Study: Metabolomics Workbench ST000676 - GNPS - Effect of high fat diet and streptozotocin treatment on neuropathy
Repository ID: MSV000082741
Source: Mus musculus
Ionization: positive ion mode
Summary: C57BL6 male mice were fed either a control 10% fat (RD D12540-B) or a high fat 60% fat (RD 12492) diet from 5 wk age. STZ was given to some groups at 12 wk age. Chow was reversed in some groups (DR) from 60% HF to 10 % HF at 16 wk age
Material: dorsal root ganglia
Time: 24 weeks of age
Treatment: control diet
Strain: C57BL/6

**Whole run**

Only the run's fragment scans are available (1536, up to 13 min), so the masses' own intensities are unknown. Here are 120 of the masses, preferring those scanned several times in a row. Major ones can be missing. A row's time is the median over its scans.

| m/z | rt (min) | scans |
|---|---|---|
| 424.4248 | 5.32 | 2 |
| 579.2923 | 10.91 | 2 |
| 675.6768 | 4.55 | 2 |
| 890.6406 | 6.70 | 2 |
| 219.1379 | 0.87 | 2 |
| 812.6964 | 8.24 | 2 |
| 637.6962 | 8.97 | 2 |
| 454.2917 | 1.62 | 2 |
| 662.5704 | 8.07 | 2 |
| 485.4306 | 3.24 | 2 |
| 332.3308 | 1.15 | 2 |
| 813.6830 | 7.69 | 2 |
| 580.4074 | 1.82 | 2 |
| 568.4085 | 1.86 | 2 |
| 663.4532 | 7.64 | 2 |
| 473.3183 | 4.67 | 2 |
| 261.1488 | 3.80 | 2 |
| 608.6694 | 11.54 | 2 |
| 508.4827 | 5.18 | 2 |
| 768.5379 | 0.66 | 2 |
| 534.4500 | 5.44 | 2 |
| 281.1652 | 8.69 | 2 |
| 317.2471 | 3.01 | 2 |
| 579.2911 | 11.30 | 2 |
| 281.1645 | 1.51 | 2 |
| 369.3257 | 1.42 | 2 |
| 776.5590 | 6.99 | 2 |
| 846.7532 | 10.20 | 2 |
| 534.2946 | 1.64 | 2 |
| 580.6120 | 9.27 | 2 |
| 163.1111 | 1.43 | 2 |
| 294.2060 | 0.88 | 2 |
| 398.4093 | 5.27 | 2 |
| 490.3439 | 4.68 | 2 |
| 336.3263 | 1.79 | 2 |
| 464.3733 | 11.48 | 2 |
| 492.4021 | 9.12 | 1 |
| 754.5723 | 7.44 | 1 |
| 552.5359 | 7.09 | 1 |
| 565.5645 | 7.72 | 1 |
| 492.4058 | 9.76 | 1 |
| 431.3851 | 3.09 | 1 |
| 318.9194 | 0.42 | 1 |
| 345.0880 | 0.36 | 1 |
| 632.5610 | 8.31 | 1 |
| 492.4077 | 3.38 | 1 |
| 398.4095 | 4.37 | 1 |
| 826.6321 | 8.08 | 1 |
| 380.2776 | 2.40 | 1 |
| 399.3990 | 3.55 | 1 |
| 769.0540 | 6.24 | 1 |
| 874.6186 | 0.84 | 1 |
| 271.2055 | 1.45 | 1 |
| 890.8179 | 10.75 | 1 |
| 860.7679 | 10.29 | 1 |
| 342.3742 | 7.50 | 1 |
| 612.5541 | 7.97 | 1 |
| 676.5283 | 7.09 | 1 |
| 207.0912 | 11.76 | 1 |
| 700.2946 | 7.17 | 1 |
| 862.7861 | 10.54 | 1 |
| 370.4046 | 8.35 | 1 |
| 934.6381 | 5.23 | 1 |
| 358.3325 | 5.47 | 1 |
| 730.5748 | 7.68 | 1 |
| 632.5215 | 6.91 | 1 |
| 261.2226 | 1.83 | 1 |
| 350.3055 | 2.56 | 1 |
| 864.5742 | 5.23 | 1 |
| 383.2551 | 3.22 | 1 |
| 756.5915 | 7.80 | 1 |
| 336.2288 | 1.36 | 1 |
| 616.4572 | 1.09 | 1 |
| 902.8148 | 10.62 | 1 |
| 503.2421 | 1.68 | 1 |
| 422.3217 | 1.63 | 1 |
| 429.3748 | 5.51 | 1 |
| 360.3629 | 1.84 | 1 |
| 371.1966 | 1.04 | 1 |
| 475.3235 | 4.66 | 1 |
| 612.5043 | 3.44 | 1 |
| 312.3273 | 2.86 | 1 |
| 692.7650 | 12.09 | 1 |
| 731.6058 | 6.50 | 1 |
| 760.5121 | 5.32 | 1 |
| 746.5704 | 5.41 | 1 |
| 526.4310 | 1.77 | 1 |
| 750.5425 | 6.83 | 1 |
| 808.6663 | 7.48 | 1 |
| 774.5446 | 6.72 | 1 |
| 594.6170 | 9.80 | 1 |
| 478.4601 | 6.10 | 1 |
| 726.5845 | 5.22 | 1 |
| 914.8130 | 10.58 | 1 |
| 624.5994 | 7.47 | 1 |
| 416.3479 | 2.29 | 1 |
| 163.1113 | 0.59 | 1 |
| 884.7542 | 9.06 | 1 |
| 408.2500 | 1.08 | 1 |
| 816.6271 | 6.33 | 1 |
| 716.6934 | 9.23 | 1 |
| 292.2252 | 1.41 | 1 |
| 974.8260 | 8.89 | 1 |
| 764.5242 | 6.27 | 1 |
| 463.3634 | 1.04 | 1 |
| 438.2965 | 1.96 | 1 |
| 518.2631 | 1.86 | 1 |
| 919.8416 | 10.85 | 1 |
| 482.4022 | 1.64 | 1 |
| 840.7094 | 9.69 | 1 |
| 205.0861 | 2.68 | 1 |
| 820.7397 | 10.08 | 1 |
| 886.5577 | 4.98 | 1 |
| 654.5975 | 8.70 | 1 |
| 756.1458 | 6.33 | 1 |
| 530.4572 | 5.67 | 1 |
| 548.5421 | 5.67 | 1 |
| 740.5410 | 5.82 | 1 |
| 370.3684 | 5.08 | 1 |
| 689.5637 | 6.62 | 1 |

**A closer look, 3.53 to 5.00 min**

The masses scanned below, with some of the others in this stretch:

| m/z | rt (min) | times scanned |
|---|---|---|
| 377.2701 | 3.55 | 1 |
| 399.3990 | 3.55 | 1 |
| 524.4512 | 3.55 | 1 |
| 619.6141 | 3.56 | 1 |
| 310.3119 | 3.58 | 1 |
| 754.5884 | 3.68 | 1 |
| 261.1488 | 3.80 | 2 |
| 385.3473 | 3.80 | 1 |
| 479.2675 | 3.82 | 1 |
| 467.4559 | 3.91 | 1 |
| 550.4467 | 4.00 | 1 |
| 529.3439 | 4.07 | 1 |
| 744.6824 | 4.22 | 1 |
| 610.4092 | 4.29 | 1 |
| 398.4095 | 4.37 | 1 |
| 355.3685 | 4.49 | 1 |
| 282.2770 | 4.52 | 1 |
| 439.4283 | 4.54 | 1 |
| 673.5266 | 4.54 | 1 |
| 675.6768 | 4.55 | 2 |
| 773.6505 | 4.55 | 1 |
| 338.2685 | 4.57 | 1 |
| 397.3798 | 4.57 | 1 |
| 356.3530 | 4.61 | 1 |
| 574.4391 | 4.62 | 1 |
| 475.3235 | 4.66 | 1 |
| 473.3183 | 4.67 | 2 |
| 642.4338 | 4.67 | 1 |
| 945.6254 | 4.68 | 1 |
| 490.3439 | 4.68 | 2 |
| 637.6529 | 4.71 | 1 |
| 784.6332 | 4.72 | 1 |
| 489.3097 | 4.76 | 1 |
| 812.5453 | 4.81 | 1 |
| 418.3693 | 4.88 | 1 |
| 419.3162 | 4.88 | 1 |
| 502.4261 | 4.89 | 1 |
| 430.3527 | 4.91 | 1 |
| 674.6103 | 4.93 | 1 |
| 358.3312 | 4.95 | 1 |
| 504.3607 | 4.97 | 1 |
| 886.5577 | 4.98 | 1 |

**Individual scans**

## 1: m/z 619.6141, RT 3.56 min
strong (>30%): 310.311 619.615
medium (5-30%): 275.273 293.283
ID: The ion is C40H79N2O2+. (p = 0.95).
Peak formulas, by exact mass:
  m/z 275.273 C20H35+
  m/z 293.283 C20H37O+
  m/z 310.311 C20H40NO+
  m/z 619.615 precursor

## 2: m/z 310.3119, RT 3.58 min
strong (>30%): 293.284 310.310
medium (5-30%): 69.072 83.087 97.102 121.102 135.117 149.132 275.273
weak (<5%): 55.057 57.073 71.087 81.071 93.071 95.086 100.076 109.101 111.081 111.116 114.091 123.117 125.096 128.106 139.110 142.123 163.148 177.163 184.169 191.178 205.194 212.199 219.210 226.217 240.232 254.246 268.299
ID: The ion is C20H40NO+. (p = 0.94). Likely class: Fatty Acyls.
Peak formulas, by exact mass:
  m/z 81.071 C6H9+
  m/z 95.086 C7H11+
  m/z 97.102 C7H13+
  m/z 100.076 C5H10NO+
  m/z 109.101 C8H13+
  m/z 111.081 C7H11O+
  m/z 111.116 C8H15+
  m/z 114.091 C6H12NO+
  m/z 121.102 C9H13+
  m/z 123.117 C9H15+
  m/z 125.096 C8H13O+
  m/z 128.106 C7H14NO+
  m/z 135.117 C10H15+
  m/z 142.123 C8H16NO+
  m/z 149.132 C11H17+
  m/z 163.148 C12H19+
  m/z 184.169 C11H22NO+
  m/z 226.217 C14H28NO+
  m/z 240.232 C15H30NO+
  m/z 254.246 C16H32NO+
  m/z 268.299 C18H38N+
  m/z 275.273 C20H35+
  m/z 293.284 C20H37O+
  m/z 310.310 precursor

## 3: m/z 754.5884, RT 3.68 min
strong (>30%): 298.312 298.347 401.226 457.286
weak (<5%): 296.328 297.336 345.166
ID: Tentative formulas, best first: C47H81NO4P+, score 0.11. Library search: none.

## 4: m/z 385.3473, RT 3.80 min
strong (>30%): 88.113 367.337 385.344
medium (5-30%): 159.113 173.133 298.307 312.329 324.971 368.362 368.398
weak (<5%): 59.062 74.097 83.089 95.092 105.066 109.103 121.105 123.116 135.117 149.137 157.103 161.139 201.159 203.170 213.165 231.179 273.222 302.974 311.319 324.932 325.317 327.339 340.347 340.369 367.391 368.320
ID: Ion formula probably C27H45O+.

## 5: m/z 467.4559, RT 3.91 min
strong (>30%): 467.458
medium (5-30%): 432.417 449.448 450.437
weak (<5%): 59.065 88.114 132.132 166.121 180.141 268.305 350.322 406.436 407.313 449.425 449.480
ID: Neutral losses: H2O to 449.448, H2O + NH3 to 432.417. No formula scored well. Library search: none.

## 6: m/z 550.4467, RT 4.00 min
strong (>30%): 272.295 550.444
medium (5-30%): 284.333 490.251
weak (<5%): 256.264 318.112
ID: Tentative formulas, best first: C33H60NO5+, score 0.66. Assuming C33H60NO5+: assigned ions: 284.333 C19H42N+, 272.295 C17H38NO+. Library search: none.

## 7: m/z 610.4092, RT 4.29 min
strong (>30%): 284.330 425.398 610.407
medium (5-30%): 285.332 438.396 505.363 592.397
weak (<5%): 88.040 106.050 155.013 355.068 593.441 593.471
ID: Probably LPS 24:0, C30H60NO9P, as [M+H]+. (p = 0.85).
Peak formulas, by exact mass:
  m/z 284.330 C19H42N+
  m/z 425.398 C27H53O3+
  m/z 438.396 C27H52NO3+
  m/z 505.363 C27H54O6P+
  m/z 592.397 C30H59NO8P+
  m/z 610.407 precursor

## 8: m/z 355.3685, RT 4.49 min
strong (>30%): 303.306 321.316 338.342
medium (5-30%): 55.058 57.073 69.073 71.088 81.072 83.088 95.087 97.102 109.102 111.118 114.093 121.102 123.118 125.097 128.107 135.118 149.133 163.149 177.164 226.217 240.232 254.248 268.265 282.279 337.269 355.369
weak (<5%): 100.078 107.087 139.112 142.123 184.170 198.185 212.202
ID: Ion formula probably C22H47N2O+. (p = 0.81).
Peak formulas, by exact mass:
  m/z 97.102 C7H13+
  m/z 109.102 C8H13+
  m/z 111.118 C8H15+
  m/z 114.093 C6H12NO+
  m/z 121.102 C9H13+
  m/z 123.118 C9H15+
  m/z 125.097 C8H13O+
  m/z 128.107 C7H14NO+
  m/z 135.118 C10H15+
  m/z 139.112 C9H15O+
  m/z 142.123 C8H16NO+
  m/z 149.133 C11H17+
  m/z 163.149 C12H19+
  m/z 177.164 C13H21+
  m/z 184.170 C11H22NO+
  m/z 198.185 C12H24NO+
  m/z 212.202 C13H26NO+
  m/z 226.217 C14H28NO+
  m/z 240.232 C15H30NO+
  m/z 254.248 C16H32NO+
  m/z 268.265 C17H34NO+
  m/z 282.279 C18H36NO+
  m/z 338.342 C22H44NO+
  m/z 355.369 precursor

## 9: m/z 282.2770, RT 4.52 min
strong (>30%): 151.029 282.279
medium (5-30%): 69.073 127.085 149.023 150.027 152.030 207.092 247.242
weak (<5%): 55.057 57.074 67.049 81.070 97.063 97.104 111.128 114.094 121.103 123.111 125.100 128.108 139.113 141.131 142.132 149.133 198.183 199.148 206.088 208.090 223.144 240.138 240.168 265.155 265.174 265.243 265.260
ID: Neutral losses: H2O + NH3 to 247.242. No formula scored well. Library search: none.

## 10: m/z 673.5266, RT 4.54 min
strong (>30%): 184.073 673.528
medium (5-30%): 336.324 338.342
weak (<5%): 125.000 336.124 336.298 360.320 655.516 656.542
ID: Fragments are those of a sphingomyelin. Mass fits SM 32:2;O2, C37H73N2O6P, as [M+H]+.
Peak formulas, by exact mass:
  m/z 184.073 C5H15NO4P+
  m/z 336.324 C22H42NO+
  m/z 338.342 C22H44NO+
  m/z 673.528 precursor

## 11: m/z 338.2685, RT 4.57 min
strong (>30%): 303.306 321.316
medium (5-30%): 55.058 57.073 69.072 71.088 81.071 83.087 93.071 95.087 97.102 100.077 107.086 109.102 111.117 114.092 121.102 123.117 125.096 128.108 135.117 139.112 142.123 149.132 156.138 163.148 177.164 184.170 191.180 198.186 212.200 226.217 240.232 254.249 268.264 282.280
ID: The ion is C20H36NO3+.

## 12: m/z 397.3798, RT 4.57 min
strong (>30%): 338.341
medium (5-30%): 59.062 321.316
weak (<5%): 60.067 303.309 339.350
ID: Ion formula probably C24H49N2O2+. Another ion of the same compound would help confirm this. (p = 0.68).
Peak formulas, by exact mass:
  m/z 321.316 C22H41O+
  m/z 338.341 C22H44NO+

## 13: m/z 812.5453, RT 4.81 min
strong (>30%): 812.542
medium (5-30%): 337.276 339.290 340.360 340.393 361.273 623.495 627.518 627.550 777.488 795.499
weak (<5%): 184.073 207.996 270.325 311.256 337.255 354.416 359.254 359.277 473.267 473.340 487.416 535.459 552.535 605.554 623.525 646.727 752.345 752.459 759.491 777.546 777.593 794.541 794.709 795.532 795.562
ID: Ion formula probably C44H79NO10P+. (p = 0.83). Likely class: Glycerophospholipids.
Peak formulas, by exact mass:
  m/z 184.073 C5H15NO4P+
  m/z 311.256 C19H35O3+
  m/z 337.255 C24H33O+
  m/z 337.276 C21H37O3+
  m/z 339.290 C21H39O3+
  m/z 340.360 C22H46NO+
  m/z 340.393 C23H50N+
  m/z 359.277 C20H39O5+
  m/z 361.273 C23H37O3+
  m/z 473.267 C24H42O7P+
  m/z 473.340 C26H50O5P+
  m/z 487.416 C32H55O3+
  m/z 535.459 C30H63O7+
  m/z 552.535 C35H70NO3+
  m/z 623.525 C38H71O6+
  m/z 627.518 C37H71O7+
  m/z 627.550 C38H76O4P+
  m/z 759.491 C44H72O8P+
  m/z 812.542 precursor

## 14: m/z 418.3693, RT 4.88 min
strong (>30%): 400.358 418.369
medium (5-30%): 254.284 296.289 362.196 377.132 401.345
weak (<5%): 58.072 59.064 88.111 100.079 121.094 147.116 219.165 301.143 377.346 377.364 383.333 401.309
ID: The ion is C27H48NO2+. (p = 0.94).
Peak formulas, by exact mass:
  m/z 147.116 C11H15+
  m/z 254.284 C17H36N+
  m/z 383.333 C27H43O+
  m/z 400.358 C27H46NO+
  m/z 418.369 precursor

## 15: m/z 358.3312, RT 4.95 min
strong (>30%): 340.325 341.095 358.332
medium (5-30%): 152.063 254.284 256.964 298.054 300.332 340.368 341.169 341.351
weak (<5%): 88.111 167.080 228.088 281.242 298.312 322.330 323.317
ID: Ion formula probably C21H44NO3+. Another ion of the same compound would help confirm this. Much of the strong signal is not assigned to this ion.

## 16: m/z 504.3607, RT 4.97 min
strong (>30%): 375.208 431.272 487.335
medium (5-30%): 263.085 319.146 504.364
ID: The ion is C30H51NO3P+. Another ion of the same compound would help confirm this. (p = 0.91).
Peak formulas, by exact mass:
  m/z 319.146 C18H24O3P+
  m/z 375.208 C22H32O3P+
  m/z 431.272 C26H40O3P+
  m/z 487.335 C30H48O3P+
  m/z 504.364 precursor

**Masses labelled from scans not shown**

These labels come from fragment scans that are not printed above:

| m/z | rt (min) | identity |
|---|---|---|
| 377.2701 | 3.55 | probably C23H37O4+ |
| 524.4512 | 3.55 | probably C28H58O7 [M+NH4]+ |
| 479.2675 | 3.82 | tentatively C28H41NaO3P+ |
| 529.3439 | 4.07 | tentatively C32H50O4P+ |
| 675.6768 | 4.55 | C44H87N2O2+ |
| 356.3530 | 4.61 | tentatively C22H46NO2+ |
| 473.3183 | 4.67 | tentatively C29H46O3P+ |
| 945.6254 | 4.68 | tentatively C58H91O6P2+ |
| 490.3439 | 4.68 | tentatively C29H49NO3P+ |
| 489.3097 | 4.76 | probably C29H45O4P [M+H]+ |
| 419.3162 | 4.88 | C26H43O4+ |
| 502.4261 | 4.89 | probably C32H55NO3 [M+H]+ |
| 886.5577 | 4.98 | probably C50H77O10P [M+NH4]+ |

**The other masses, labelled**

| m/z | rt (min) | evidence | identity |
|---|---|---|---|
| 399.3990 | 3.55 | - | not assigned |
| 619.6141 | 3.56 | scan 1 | C40H79N2O2+ |
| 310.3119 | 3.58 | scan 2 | C20H40NO+ |
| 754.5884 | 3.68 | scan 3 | not assigned |
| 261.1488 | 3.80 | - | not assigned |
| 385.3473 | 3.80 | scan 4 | tentatively C27H45O+ |
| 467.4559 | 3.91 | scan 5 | not assigned |
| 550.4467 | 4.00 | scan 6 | not assigned |
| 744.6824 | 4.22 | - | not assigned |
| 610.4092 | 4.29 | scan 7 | likely LPS 24:0, C30H60NO9P [M+H]+ |
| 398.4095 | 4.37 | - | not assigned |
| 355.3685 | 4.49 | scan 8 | tentatively C22H47N2O+ |
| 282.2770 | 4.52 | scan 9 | not assigned |
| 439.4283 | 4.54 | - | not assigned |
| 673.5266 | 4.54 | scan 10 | SM 32:2;O2, C37H73N2O6P [M+H]+ |
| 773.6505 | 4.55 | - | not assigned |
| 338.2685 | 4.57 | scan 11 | probably C20H36NO3+ |
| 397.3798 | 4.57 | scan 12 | tentatively C24H49N2O2+ |
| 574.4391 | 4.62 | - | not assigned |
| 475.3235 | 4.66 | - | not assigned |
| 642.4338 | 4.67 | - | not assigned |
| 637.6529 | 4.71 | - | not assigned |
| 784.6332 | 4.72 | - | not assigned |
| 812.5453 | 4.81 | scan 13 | tentatively C44H79NO10P+ |
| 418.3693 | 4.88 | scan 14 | C27H48NO2+ |
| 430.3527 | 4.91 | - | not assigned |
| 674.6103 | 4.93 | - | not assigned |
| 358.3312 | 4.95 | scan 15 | tentatively C21H44NO3+ (the spectrum may be mixed) |
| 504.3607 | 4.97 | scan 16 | probably C30H51NO3P+ |